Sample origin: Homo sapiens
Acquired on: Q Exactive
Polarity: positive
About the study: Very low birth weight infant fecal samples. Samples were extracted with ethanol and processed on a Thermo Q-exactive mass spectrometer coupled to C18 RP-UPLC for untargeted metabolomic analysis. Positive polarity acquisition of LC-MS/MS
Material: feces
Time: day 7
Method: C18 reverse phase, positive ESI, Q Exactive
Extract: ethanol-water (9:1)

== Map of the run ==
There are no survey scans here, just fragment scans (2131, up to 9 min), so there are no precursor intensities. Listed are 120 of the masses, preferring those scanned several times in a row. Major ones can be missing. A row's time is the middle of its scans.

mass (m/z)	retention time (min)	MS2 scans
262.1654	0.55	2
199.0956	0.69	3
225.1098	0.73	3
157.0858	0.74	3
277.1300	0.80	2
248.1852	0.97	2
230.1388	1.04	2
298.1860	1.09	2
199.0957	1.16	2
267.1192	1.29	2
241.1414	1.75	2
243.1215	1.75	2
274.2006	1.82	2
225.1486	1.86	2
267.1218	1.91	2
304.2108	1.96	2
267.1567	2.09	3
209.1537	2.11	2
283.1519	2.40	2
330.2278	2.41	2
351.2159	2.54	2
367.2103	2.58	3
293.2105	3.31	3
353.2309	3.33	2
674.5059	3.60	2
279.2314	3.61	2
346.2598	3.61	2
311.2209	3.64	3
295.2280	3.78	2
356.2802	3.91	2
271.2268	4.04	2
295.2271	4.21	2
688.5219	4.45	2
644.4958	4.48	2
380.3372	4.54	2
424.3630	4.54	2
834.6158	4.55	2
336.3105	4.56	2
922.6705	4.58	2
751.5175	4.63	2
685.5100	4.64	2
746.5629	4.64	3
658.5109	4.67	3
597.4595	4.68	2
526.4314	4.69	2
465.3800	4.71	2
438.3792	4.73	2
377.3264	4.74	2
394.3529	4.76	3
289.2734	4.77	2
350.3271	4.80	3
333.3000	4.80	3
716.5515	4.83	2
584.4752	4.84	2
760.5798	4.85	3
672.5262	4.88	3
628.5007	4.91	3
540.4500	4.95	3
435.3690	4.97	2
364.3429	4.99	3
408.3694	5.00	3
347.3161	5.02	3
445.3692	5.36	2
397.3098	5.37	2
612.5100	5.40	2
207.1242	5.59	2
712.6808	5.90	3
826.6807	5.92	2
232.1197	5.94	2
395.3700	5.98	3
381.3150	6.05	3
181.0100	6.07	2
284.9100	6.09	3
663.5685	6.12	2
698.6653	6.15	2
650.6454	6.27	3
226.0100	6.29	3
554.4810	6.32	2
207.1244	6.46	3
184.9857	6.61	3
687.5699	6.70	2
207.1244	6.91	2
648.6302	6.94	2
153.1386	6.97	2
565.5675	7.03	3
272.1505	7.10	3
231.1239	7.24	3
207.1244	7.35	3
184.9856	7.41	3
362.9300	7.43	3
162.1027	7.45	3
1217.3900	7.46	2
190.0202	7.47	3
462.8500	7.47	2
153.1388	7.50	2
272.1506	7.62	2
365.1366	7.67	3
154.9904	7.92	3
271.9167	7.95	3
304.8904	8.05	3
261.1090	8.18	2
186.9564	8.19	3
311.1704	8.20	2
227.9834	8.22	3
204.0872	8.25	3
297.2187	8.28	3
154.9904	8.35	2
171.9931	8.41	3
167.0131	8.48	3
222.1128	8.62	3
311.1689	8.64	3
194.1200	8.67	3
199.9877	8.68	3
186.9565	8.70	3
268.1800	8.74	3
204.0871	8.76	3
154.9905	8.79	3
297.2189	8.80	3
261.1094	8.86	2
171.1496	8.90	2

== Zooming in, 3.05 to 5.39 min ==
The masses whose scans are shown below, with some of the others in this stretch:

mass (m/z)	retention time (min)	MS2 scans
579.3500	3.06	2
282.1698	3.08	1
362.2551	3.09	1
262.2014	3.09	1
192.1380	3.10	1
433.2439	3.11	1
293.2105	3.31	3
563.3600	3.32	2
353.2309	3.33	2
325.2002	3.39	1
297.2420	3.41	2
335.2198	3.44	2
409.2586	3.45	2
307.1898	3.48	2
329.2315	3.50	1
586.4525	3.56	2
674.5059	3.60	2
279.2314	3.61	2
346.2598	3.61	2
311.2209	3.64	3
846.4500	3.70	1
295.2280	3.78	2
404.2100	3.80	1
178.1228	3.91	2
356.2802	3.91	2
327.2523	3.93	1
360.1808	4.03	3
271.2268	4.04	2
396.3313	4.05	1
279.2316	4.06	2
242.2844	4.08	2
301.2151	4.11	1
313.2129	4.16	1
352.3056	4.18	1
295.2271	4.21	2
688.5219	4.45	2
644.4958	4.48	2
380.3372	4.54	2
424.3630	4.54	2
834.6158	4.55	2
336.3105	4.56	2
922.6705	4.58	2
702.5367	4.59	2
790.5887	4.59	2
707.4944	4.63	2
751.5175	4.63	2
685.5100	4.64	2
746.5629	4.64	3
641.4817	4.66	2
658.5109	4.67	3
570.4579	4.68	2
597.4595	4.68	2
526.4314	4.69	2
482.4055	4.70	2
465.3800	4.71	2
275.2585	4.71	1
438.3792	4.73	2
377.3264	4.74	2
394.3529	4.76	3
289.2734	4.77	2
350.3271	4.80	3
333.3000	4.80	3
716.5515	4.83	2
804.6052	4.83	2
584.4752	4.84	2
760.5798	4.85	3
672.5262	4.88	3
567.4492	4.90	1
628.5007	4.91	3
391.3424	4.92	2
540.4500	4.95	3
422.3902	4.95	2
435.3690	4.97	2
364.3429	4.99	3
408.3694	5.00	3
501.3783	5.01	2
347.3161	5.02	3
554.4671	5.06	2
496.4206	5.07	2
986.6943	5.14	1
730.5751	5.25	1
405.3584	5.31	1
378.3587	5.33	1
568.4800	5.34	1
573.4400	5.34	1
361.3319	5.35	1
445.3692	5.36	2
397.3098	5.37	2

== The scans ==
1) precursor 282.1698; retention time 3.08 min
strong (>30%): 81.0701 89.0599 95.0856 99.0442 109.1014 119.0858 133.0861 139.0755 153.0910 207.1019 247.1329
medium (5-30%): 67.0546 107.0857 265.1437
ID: Likely formula C15H20O4 ([M+NH4]+, ion C15H24NO4+). Estimated probability 0.98.
Peak formulas, by exact mass:
  265.1437: C15H21O4+
  247.1329: C15H19O3+
  207.1019: C12H15O3+
  153.0910: C9H13O2+
  139.0755: C8H11O2+
  119.0858: C9H11+
  109.1014: C8H13+
  107.0857: C8H11+
  99.0442: C5H7O2+
  95.0856: C7H11+
  81.0701: C6H9+
  67.0546: C5H7+

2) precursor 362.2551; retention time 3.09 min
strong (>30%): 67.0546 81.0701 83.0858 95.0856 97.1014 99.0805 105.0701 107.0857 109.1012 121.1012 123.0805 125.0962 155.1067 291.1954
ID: Likely formula C18H32O6 ([M+NH4]+, ion C18H36NO6+). Estimated probability 0.99.
Peak formulas, by exact mass:
  291.1954: C18H27O3+
  155.1067: C9H15O2+
  125.0962: C8H13O+
  123.0805: C8H11O+
  121.1012: C9H13+
  109.1012: C8H13+
  107.0857: C8H11+
  105.0701: C8H9+
  99.0805: C6H11O+
  97.1014: C7H13+
  95.0856: C7H11+
  83.0858: C6H11+
  81.0701: C6H9+
  67.0546: C5H7+

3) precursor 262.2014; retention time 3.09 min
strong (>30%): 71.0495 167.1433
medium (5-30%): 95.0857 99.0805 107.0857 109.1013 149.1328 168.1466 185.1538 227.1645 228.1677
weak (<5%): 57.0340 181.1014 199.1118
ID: Likely formula C13H24O4 ([M+NH4]+, ion C13H28NO4+). Estimated probability 0.93.
Peak formulas, by exact mass:
  227.1645: C13H23O3+
  185.1538: C11H21O2+
  167.1433: C11H19O+
  149.1328: C11H17+
  109.1013: C8H13+
  107.0857: C8H11+
  99.0805: C6H11O+
  95.0857: C7H11+
  71.0495: C4H7O+

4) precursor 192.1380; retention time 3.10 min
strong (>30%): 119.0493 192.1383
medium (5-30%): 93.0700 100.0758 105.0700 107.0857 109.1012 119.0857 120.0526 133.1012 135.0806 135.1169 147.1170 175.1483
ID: Ion formula C12H18NO+; adduct and structure open. Estimated probability 1.00.
Peak formulas, by exact mass:
  192.1383: precursor
  147.1170: C11H15+
  135.1169: C10H15+
  135.0806: C9H11O+
  133.1012: C10H13+
  119.0857: C9H11+
  119.0493: C8H7O+
  109.1012: C8H13+
  107.0857: C8H11+
  105.0700: C8H9+
  100.0758: C5H10NO+
  93.0700: C7H9+

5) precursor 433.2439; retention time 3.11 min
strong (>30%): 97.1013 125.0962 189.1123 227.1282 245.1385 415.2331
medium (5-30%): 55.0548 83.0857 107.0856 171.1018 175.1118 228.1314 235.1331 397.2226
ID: Ion formula probably C21H37O9+.
Peak formulas, by exact mass:
  415.2331: C21H35O8+
  397.2226: C21H33O7+
  245.1385: C12H21O5+
  235.1331: C14H19O3+
  227.1282: C12H19O4+
  189.1123: C9H17O4+
  175.1118: C12H15O+
  171.1018: C9H15O3+
  125.0962: C8H13O+
  107.0856: C8H11+
  97.1013: C7H13+
  83.0857: C6H11+
  55.0548: C4H7+

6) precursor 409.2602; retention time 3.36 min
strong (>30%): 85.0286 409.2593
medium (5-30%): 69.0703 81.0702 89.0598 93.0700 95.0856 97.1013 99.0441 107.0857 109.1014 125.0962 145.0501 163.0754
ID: Fragments with one fitting formula: 109.1014 C8H13+, 107.0857 C8H11+, 97.1013 C7H13+, 95.0856 C7H11+, 93.0700 C7H9+, 89.0598 C4H9O2+, 85.0286 C4H5O2+, 81.0702 C6H9+, 69.0703 C5H9+. Often a marker: 89.0598 (polyethylene glycol unit); isomers are possible. Formula candidates: C24H33N4O2+, score 0.11.

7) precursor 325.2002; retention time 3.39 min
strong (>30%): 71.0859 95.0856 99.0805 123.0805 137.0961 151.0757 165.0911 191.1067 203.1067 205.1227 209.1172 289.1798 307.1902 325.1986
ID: A weak lead: FA 18:4;O3, C18H28O5, [M+H]+. Estimated probability 0.57.
Peak formulas, by exact mass:
  325.1986: precursor
  307.1902: C18H27O4+
  289.1798: C18H25O3+
  209.1172: C12H17O3+
  205.1227: C13H17O2+
  191.1067: C12H15O2+
  165.0911: C10H13O2+
  151.0757: C9H11O2+
  137.0961: C9H13O+
  123.0805: C8H11O+
  99.0805: C6H11O+
  95.0856: C7H11+
  71.0859: C5H11+

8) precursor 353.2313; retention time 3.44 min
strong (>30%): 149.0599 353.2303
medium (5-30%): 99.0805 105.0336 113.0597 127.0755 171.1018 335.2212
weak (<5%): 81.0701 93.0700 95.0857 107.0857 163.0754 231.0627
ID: Ion formula probably C18H34NaO5+. Estimated probability 0.79.
Peak formulas, by exact mass:
  353.2303: precursor
  335.2212: C18H32NaO4+
  171.1018: C9H15O3+
  163.0754: C10H11O2+
  149.0599: C9H9O2+
  127.0755: C7H11O2+
  113.0597: C6H9O2+
  107.0857: C8H11+
  105.0336: C7H5O+
  99.0805: C6H11O+
  95.0857: C7H11+
  93.0700: C7H9+
  81.0701: C6H9+

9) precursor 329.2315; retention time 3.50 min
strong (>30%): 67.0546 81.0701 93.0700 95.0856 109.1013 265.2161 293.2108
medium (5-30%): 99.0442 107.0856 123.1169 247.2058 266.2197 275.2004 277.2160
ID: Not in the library, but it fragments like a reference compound (O=C(O)CCCCCCCCCCC(=O)CCCCC(=O)O) offset by +14.0157 = +CH2. So [M+H]+ of C18H32O5. The formula is firmer than the structure.
Peak formulas, by exact mass:
  293.2108: C18H29O3+
  275.2004: C18H27O2+
  265.2161: C17H29O2+
  247.2058: C17H27O+
  123.1169: C9H15+
  109.1013: C8H13+
  107.0856: C8H11+
  95.0856: C7H11+
  93.0700: C7H9+
  81.0701: C6H9+
  67.0546: C5H7+

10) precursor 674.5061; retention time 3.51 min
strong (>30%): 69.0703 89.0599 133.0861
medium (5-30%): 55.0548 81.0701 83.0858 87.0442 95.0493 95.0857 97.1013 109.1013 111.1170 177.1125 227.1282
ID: [M+NH4]+ of C33H68O12; a weak lead is CCCCCCCCCCCOCCOCCOCCOCCOCCOCCOCCOCCOCCOCCOCCO or something close to it. Estimated probability 0.52.
Peak formulas, by exact mass:
  227.1282: C12H19O4+
  177.1125: C8H17O4+
  133.0861: C6H13O3+
  111.1170: C8H15+
  109.1013: C8H13+
  97.1013: C7H13+
  95.0857: C7H11+
  95.0493: C6H7O+
  89.0599: C4H9O2+
  87.0442: C4H7O2+
  83.0858: C6H11+
  81.0701: C6H9+
  69.0703: C5H9+
  55.0548: C4H7+

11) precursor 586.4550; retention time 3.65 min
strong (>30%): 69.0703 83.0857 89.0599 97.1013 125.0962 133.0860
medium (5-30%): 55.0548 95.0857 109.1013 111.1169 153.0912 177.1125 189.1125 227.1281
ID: Likely formula C29H60O10 ([M+NH4]+, ion C29H64NO10+). This scan alone may not settle the call. Estimated probability 0.85.
Peak formulas, by exact mass:
  227.1281: C12H19O4+
  189.1125: C9H17O4+
  177.1125: C8H17O4+
  153.0912: C9H13O2+
  133.0860: C6H13O3+
  125.0962: C8H13O+
  111.1169: C8H15+
  109.1013: C8H13+
  97.1013: C7H13+
  95.0857: C7H11+
  89.0599: C4H9O2+
  83.0857: C6H11+
  69.0703: C5H9+
  55.0548: C4H7+
Candidates for C29H60O10 [M+NH4]+, with the chance of each:
  0.09 CCCCCCCCCCCC(O)COCCOCCOCCOCCOCCOCCOCCOCCO (in silico)
  0.04 CCCCCCCCCCCOCCOCCOCCOCCOCCOCCOCCOCCOCCO
  0.87 something else

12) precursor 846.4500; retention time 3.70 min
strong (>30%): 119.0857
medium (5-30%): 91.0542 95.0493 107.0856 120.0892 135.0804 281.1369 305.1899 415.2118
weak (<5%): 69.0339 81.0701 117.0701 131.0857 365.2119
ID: Fragments with one fitting formula: 119.0857 C9H11+, 107.0856 C8H11+, 95.0493 C6H7O+, 91.0542 C7H7+.

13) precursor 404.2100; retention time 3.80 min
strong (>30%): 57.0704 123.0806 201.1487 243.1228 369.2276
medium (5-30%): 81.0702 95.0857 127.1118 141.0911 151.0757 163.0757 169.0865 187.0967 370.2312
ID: Likely formula C22H26O6 ([M+NH4]+, ion C22H30NO6+). Estimated probability 0.94.
Peak formulas, by exact mass:
  243.1228: C12H19O5+
  201.1487: C11H21O3+
  187.0967: C9H15O4+
  169.0865: C9H13O3+
  163.0757: C10H11O2+
  151.0757: C9H11O2+
  141.0911: C8H13O2+
  127.1118: C8H15O+
  123.0806: C8H11O+
  95.0857: C7H11+
  81.0702: C6H9+
  57.0704: C4H9+

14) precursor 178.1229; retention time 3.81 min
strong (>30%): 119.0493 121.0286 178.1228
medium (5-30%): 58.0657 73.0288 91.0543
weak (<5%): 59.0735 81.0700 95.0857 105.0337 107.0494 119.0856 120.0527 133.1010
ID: Ion formula C11H16NO+; adduct and structure open. Estimated probability 1.00.
Peak formulas, by exact mass:
  178.1228: precursor
  119.0493: C8H7O+
  105.0337: C7H5O+
  91.0543: C7H7+
  58.0657: C3H8N+
Candidates for C11H16NO [M]+, with the chance of each:
  0.38 trimethyl(phenacyl)azanium, C[N+](C)(C)CC(=O)c1ccccc1
  0.06 (2-formylphenyl)methyl-trimethylazanium, C[N+](C)(C)Cc1ccccc1C=O
  0.05 (3-formylphenyl)methyl-trimethylazanium, C[N+](C)(C)Cc1cccc(C=O)c1
  0.51 something else

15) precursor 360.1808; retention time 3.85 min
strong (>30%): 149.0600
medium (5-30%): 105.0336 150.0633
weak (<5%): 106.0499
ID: Ion formula probably C20H26NO5+. Estimated probability 0.53.
Peak formulas, by exact mass:
  149.0600: C9H9O2+
  105.0336: C7H5O+

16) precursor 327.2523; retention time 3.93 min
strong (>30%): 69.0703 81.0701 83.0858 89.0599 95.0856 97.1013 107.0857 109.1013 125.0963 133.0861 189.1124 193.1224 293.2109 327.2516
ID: Ion formula probably C19H35O4+. Estimated probability 0.56.
Peak formulas, by exact mass:
  327.2516: precursor
  293.2109: C18H29O3+
  189.1124: C9H17O4+
  125.0963: C8H13O+
  109.1013: C8H13+
  107.0857: C8H11+
  97.1013: C7H13+
  95.0856: C7H11+
  83.0858: C6H11+
  81.0701: C6H9+
  69.0703: C5H9+

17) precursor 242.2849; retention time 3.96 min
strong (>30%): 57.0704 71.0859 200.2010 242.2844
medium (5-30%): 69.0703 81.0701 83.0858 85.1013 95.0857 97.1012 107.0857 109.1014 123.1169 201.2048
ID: Ion formula C16H36N+; adduct and structure open. This scan alone may not settle the call.

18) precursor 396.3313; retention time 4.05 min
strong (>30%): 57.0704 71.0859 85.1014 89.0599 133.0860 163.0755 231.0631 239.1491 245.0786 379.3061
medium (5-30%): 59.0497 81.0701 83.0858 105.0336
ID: Likely formula C20H42O6 ([M+NH4]+, ion C20H46NO6+). Estimated probability 0.92.
Peak formulas, by exact mass:
  379.3061: C20H43O6+
  239.1491: C10H23O6+
  133.0860: C6H13O3+
  105.0336: C7H5O+
  89.0599: C4H9O2+
  85.1014: C6H13+
  83.0858: C6H11+
  81.0701: C6H9+
  71.0859: C5H11+
  59.0497: C3H7O+
  57.0704: C4H9+
Candidates for C20H42O6 [M+NH4]+, with the chance of each:
  0.52 2-[2-[2-[2-(2-decoxyethoxy)ethoxy]ethoxy]ethoxy]ethanol, CCCCCCCCCCOCCOCCOCCOCCOCCO
  0.06 CCCCC(C)CCCCOCCOCCOCCOCCOCCO
  0.05 CCCCCCC(C)CCOCCOCCOCCOCCOCCO
  0.04 CC(C)CCCCCCCOCCOCCOCCOCCOCCO
  0.04 CCCCCC(C)CCCOCCOCCOCCOCCOCCO
  0.29 something else

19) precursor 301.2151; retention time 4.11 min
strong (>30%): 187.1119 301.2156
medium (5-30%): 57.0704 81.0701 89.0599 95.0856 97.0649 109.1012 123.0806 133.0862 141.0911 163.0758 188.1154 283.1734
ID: Ion formula probably C18H30NaO2+. Another ion of the same compound would help confirm this.

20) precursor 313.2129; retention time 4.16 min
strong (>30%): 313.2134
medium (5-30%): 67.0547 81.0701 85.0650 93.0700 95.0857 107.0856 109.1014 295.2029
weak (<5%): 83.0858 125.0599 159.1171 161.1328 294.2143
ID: C16H29N2O4+ fits the precursor's mass; [M+H]+ of C16H28N2O4. Structure not assigned.
Peak formulas, by exact mass:
  313.2134: precursor
  295.2029: C16H27N2O3+
  161.1328: C12H17+
  159.1171: C12H15+
  125.0599: C7H9O2+
  109.1014: C8H13+
  107.0856: C8H11+
  95.0857: C7H11+
  93.0700: C7H9+
  85.0650: C5H9O+
  83.0858: C6H11+
  81.0701: C6H9+
  67.0547: C5H7+

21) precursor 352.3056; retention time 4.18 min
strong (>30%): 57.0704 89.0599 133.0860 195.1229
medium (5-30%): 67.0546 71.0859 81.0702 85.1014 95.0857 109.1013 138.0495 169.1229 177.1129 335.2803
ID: Likely formula C18H38O5 ([M+NH4]+, ion C18H42NO5+). Estimated probability 0.97.
Peak formulas, by exact mass:
  335.2803: C18H39O5+
  195.1229: C8H19O5+
  169.1229: C10H17O2+
  109.1013: C8H13+
  95.0857: C7H11+
  85.1014: C6H13+
  81.0702: C6H9+
  71.0859: C5H11+
  67.0546: C5H7+
  57.0704: C4H9+
Candidates for C18H38O5 [M+NH4]+, with the chance of each:
  0.44 2-[2-[2-(2-decoxyethoxy)ethoxy]ethoxy]ethanol, CCCCCCCCCCOCCOCCOCCOCCO
  0.04 2-[2-[2-[2-(8-methylnonoxy)ethoxy]ethoxy]ethoxy]ethanol, CC(C)CCCCCCCOCCOCCOCCOCCO
  0.52 something else

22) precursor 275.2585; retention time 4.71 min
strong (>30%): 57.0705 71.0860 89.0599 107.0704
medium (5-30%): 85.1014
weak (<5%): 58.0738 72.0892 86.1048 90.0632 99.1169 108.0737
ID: [M+H]+ of C16H34O3; probably 2-(2-dodecoxyethoxy)ethanol, CCCCCCCCCCCCOCCOCCO or a near isomer. Estimated probability 0.77. Likely class: Organooxygen compounds.
Peak formulas, by exact mass:
  107.0704: C4H11O3+
  85.1014: C6H13+
  71.0860: C5H11+
  57.0705: C4H9+

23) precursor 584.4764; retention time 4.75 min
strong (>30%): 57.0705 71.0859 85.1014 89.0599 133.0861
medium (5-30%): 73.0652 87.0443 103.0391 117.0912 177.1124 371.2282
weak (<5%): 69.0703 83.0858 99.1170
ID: [M+NH4]+ of C30H62O9; a weak lead is CCCCCCCCCCCCCCOCCOCCOCCOCCOCCOCCOCCOCCO or something close to it. Estimated probability 0.51.
Peak formulas, by exact mass:
  371.2282: C16H35O9+
  177.1124: C8H17O4+
  133.0861: C6H13O3+
  117.0912: C6H13O2+
  103.0391: C4H7O3+
  99.1170: C7H15+
  89.0599: C4H9O2+
  87.0443: C4H7O2+
  85.1014: C6H13+
  83.0858: C6H11+
  73.0652: C4H9O+
  71.0859: C5H11+
  69.0703: C5H9+
  57.0705: C4H9+

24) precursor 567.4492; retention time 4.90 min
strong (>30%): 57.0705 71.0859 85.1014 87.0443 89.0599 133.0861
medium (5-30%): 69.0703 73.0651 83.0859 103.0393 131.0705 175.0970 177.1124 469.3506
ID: Comes out with scan 23, and together they fit one molecule, C30H62O9, as [M+NH4]+ there and [M+H]+ here. That would make the ion C30H63O9+.
Peak formulas, by exact mass:
  469.3506: C27H49O6+
  177.1124: C8H17O4+
  175.0970: C8H15O4+
  133.0861: C6H13O3+
  131.0705: C6H11O3+
  103.0393: C4H7O3+
  89.0599: C4H9O2+
  87.0443: C4H7O2+
  85.1014: C6H13+
  83.0859: C6H11+
  73.0651: C4H9O+
  71.0859: C5H11+
  69.0703: C5H9+
  57.0705: C4H9+
Candidates for C30H62O9 [M+H]+, with the chance of each:
  0.51 CCCCCCCCCCCCCCOCCOCCOCCOCCOCCOCCOCCOCCO
  0.49 something else

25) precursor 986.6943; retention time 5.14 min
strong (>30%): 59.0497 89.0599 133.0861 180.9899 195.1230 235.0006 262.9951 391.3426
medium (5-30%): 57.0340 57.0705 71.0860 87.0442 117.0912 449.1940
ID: Fragments with one fitting formula: 133.0861 C6H13O3+, 117.0912 C6H13O2+, 89.0599 C4H9O2+, 87.0442 C4H7O2+, 71.0860 C5H11+, 59.0497 C3H7O+, 57.0705 C4H9+, 57.0340 C3H5O+. Often a marker: 133.0861 (polyethylene glycol unit), 89.0599 (polyethylene glycol unit); isomers are possible.

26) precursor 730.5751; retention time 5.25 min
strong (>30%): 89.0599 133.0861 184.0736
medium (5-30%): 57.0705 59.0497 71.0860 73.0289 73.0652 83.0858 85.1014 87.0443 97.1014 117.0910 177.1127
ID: Level 4: C41H81NO7P+.
Peak formulas, by exact mass:
  184.0736: C5H15NO4P+
  117.0910: C6H13O2+
  97.1014: C7H13+
  87.0443: C4H7O2+
  85.1014: C6H13+
  83.0858: C6H11+
  73.0652: C4H9O+
  73.0289: C3H5O2+
  71.0860: C5H11+
  59.0497: C3H7O+
  57.0705: C4H9+

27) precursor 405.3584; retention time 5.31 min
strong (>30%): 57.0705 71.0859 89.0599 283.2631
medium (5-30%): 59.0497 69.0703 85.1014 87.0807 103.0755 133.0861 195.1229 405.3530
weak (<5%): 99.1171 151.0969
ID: Likely formula C23H48O5 ([M+H]+, ion C23H49O5+). Estimated probability 0.77.
Peak formulas, by exact mass:
  195.1229: C8H19O5+
  151.0969: C6H15O4+
  103.0755: C5H11O2+
  87.0807: C5H11O+
  85.1014: C6H13+
  71.0859: C5H11+
  69.0703: C5H9+
  59.0497: C3H7O+
  57.0705: C4H9+

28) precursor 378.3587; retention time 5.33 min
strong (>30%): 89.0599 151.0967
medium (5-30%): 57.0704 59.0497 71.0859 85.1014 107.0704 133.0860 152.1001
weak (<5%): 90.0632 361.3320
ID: [M+NH4]+ of C21H44O4; a weak lead is 2-[2-(2-pentadecoxyethoxy)ethoxy]ethanol, CCCCCCCCCCCCCCCOCCOCCOCCO or something close to it. Estimated probability 0.63. Likely class: Organooxygen compounds.
Peak formulas, by exact mass:
  151.0967: C6H15O4+
  107.0704: C4H11O3+
  85.1014: C6H13+
  71.0859: C5H11+
  59.0497: C3H7O+
  57.0704: C4H9+

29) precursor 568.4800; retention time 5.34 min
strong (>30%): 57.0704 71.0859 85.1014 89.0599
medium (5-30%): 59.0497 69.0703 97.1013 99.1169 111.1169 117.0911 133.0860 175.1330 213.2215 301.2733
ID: Likely formula C30H62O8 ([M+NH4]+, ion C30H66NO8+). Estimated probability 0.99.
Peak formulas, by exact mass:
  301.2733: C18H37O3+
  213.2215: C14H29O+
  175.1330: C9H19O3+
  117.0911: C6H13O2+
  111.1169: C8H15+
  99.1169: C7H15+
  97.1013: C7H13+
  85.1014: C6H13+
  71.0859: C5H11+
  69.0703: C5H9+
  59.0497: C3H7O+
  57.0704: C4H9+

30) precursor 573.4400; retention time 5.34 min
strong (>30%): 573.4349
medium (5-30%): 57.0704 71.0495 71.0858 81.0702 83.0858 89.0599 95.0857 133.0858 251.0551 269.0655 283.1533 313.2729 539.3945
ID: Fragments with one fitting formula: 95.0857 C7H11+, 89.0599 C4H9O2+, 83.0858 C6H11+, 81.0702 C6H9+, 71.0858 C5H11+, 71.0495 C4H7O+, 57.0704 C4H9+. Often a marker: 89.0599 (polyethylene glycol unit); isomers are possible.

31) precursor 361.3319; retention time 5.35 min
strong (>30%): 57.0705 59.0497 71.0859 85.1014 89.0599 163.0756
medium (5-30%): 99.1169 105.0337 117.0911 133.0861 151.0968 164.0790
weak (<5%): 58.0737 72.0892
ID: Appears at about the same time as scan 28, and together they fit one molecule, C21H44O4, as [M+NH4]+ there and [M+H]+ here. That would make the ion C21H45O4+.
Peak formulas, by exact mass:
  151.0968: C6H15O4+
  117.0911: C6H13O2+
  99.1169: C7H15+
  85.1014: C6H13+
  71.0859: C5H11+
  59.0497: C3H7O+
  57.0705: C4H9+
Candidates for C21H44O4 [M+H]+, with the chance of each:
  0.52 1-[1-(1-dodecoxypropan-2-yloxy)propan-2-yloxy]propan-2-ol, CCCCCCCCCCCCOCC(C)OCC(C)OCC(C)O
  0.08 2-[2-(2-dodecoxypropoxy)propoxy]propan-1-ol, CCCCCCCCCCCCOC(C)COC(C)COC(C)CO
  0.40 something else

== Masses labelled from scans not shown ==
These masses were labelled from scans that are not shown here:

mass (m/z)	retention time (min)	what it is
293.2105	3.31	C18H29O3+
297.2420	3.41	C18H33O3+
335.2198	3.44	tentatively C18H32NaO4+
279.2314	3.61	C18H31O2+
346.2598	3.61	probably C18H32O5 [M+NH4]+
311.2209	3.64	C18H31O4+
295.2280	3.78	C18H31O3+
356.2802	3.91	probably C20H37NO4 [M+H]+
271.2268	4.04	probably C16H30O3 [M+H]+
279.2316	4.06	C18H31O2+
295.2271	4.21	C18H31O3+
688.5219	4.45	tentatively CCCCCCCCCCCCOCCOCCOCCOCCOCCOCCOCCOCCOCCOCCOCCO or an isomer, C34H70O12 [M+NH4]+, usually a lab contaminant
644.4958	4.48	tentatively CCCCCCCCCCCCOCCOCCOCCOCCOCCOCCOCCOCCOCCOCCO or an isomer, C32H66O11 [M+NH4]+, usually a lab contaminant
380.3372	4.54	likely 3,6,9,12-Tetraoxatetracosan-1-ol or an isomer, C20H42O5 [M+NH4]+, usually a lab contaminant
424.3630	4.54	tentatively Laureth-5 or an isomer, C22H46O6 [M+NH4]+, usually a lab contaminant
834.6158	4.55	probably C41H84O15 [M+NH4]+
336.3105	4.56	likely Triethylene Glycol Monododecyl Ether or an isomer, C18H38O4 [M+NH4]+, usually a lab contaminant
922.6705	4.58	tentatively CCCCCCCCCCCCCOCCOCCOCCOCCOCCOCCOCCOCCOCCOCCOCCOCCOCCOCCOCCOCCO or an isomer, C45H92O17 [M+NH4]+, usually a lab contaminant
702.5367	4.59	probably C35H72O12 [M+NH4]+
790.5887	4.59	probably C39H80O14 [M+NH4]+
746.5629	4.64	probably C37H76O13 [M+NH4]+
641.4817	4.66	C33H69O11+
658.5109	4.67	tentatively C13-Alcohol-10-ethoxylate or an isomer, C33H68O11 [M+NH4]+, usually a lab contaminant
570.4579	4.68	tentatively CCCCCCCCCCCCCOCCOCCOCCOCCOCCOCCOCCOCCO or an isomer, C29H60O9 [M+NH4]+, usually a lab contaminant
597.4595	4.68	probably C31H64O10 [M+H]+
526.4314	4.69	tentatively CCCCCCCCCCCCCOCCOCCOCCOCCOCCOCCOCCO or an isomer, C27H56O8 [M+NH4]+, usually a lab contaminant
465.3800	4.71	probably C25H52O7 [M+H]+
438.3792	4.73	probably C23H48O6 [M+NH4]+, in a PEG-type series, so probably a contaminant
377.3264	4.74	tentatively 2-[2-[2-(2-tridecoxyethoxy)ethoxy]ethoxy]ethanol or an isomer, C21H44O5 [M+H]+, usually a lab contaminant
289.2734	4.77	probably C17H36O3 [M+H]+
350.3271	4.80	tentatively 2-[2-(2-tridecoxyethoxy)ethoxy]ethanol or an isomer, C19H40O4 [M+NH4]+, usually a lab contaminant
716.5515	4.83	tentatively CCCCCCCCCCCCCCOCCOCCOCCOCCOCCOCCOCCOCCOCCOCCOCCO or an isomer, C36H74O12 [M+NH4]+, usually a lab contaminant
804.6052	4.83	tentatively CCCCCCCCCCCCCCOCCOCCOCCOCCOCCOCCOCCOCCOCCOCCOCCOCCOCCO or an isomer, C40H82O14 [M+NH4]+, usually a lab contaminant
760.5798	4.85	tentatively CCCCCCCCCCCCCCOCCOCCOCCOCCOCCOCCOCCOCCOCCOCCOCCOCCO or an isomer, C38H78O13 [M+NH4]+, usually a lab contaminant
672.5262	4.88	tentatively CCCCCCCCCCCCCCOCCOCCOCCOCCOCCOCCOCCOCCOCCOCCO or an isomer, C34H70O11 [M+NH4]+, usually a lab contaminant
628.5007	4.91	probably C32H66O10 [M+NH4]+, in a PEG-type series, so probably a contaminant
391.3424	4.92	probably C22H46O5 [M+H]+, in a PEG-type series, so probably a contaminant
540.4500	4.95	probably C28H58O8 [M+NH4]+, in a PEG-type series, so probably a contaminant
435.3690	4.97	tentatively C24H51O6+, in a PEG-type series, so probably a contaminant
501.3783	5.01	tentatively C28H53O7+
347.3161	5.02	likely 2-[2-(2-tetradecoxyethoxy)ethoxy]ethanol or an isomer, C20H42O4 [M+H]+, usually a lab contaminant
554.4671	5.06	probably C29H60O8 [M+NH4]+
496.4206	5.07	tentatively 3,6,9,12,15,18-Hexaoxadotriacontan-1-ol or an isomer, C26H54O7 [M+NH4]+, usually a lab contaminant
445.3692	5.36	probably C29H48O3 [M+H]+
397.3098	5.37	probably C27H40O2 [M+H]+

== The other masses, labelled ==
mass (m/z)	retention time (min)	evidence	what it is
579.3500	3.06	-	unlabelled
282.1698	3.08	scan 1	probably C15H20O4 [M+NH4]+
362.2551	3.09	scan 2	probably C18H32O6 [M+NH4]+
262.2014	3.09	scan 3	probably C13H24O4 [M+NH4]+
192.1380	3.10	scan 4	C12H18NO+
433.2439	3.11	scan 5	tentatively C21H37O9+
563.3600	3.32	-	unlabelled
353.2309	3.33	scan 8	tentatively C18H34NaO5+
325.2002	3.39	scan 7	tentatively FA 18:4;O3, C18H28O5 [M+H]+
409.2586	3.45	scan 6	unlabelled
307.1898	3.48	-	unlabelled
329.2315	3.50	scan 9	probably C18H32O5 [M+H]+
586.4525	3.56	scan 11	probably C29H60O10 [M+NH4]+
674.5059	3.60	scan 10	tentatively CCCCCCCCCCCOCCOCCOCCOCCOCCOCCOCCOCCOCCOCCOCCO or an isomer, C33H68O12 [M+NH4]+, usually a lab contaminant
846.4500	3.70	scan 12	unlabelled
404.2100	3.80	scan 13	probably C22H26O6 [M+NH4]+
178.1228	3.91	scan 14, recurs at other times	C11H16NO+ (perhaps background, or a peak's tail)
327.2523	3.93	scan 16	tentatively C19H35O4+
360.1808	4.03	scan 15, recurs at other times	tentatively C20H26NO5+ (perhaps background, or a peak's tail)
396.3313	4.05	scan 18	probably C20H42O6 [M+NH4]+
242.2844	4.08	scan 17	probably C16H36N+
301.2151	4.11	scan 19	tentatively C18H30NaO2+
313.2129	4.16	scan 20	probably C16H28N2O4 [M+H]+
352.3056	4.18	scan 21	probably C18H38O5 [M+NH4]+
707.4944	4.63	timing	probably [M+Na]+ of the molecule that gives 702.5367 (C35H72O12)
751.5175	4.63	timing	probably [M+Na]+ of the molecule that gives 746.5629 (C37H76O13)
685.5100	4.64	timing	probably [M+H]+ of the molecule that gives 702.5367 (C35H72O12)
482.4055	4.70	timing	probably [M+NH4]+ of the molecule that gives 465.3800 (C25H52O7)
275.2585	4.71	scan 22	likely 2-(2-dodecoxyethoxy)ethanol or an isomer, C16H34O3 [M+H]+, usually a lab contaminant
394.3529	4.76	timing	probably [M+NH4]+ of the molecule that gives 377.3264 (C21H44O5), usually a lab contaminant
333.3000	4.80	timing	probably [M+H]+ of the molecule that gives 350.3271 (tentatively 2-[2-(2-tridecoxyethoxy)ethoxy]ethanol or an isomer), usually a lab contaminant
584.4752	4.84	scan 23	tentatively CCCCCCCCCCCCCCOCCOCCOCCOCCOCCOCCOCCOCCO or an isomer, C30H62O9 [M+NH4]+, usually a lab contaminant
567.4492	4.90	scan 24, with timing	probably [M+H]+ of the molecule that gives 584.4752 (tentatively CCCCCCCCCCCCCCOCCOCCOCCOCCOCCOCCOCCOCCO or an isomer), usually a lab contaminant
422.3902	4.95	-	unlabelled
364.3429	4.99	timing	probably [M+NH4]+ of the molecule that gives 347.3161 (likely 2-[2-(2-tetradecoxyethoxy)ethoxy]ethanol or an isomer), usually a lab contaminant
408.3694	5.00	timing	probably [M+NH4]+ of the molecule that gives 391.3424 (C22H46O5), in a PEG-type series, so probably a contaminant
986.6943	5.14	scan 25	unlabelled
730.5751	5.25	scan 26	C41H81NO7P+
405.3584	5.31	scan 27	probably C23H48O5 [M+H]+
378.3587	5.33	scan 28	tentatively 2-[2-(2-pentadecoxyethoxy)ethoxy]ethanol or an isomer, C21H44O4 [M+NH4]+, usually a lab contaminant
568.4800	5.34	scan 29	probably C30H62O8 [M+NH4]+, in a PEG-type series, so probably a contaminant
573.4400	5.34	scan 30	unlabelled
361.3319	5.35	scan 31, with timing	probably [M+H]+ of the molecule that gives 378.3587 (tentatively 2-[2-(2-pentadecoxyethoxy)ethoxy]ethanol or an isomer), usually a lab contaminant

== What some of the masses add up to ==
- At 4.59 min, 3 masses probably come from one molecule, C35H72O12: 702.5367 [M+NH4]+, 685.5100 [M+H]+ and 707.4944 [M+Na]+.
- At 4.64 min, 2 masses probably come from one molecule, C37H76O13: 746.5629 [M+NH4]+ and 751.5175 [M+Na]+.
- At 4.71 min, 2 masses probably come from one molecule, C25H52O7: 465.3800 [M+H]+ and 482.4055 [M+NH4]+.
- At 4.74 min, 2 masses probably come from one molecule, tentatively 2-[2-[2-(2-tridecoxyethoxy)ethoxy]ethoxy]ethanol or an isomer (C21H44O5), usually a lab contaminant: 377.3264 [M+H]+ and 394.3529 [M+NH4]+.
- At 4.80 min, 2 masses probably come from one molecule, tentatively 2-[2-(2-tridecoxyethoxy)ethoxy]ethanol or an isomer (C19H40O4), usually a lab contaminant: 350.3271 [M+NH4]+ and 333.3000 [M+H]+.
- At 4.84 min, 2 masses probably come from one molecule, tentatively CCCCCCCCCCCCCCOCCOCCOCCOCCOCCOCCOCCOCCO or an isomer (C30H62O9), usually a lab contaminant: 584.4752 [M+NH4]+ and 567.4492 [M+H]+.
- At 4.92 min, 2 masses probably come from one molecule, C22H46O5, in a PEG-type series, so probably a contaminant: 391.3424 [M+H]+ and 408.3694 [M+NH4]+.
- At 5.02 min, 2 masses probably come from one molecule, likely 2-[2-(2-tetradecoxyethoxy)ethoxy]ethanol or an isomer (C20H42O4), usually a lab contaminant: 347.3161 [M+H]+ and 364.3429 [M+NH4]+.
- At 5.33 min, 2 masses probably come from one molecule, tentatively 2-[2-(2-pentadecoxyethoxy)ethoxy]ethanol or an isomer (C21H44O4), usually a lab contaminant: 378.3587 [M+NH4]+ and 361.3319 [M+H]+.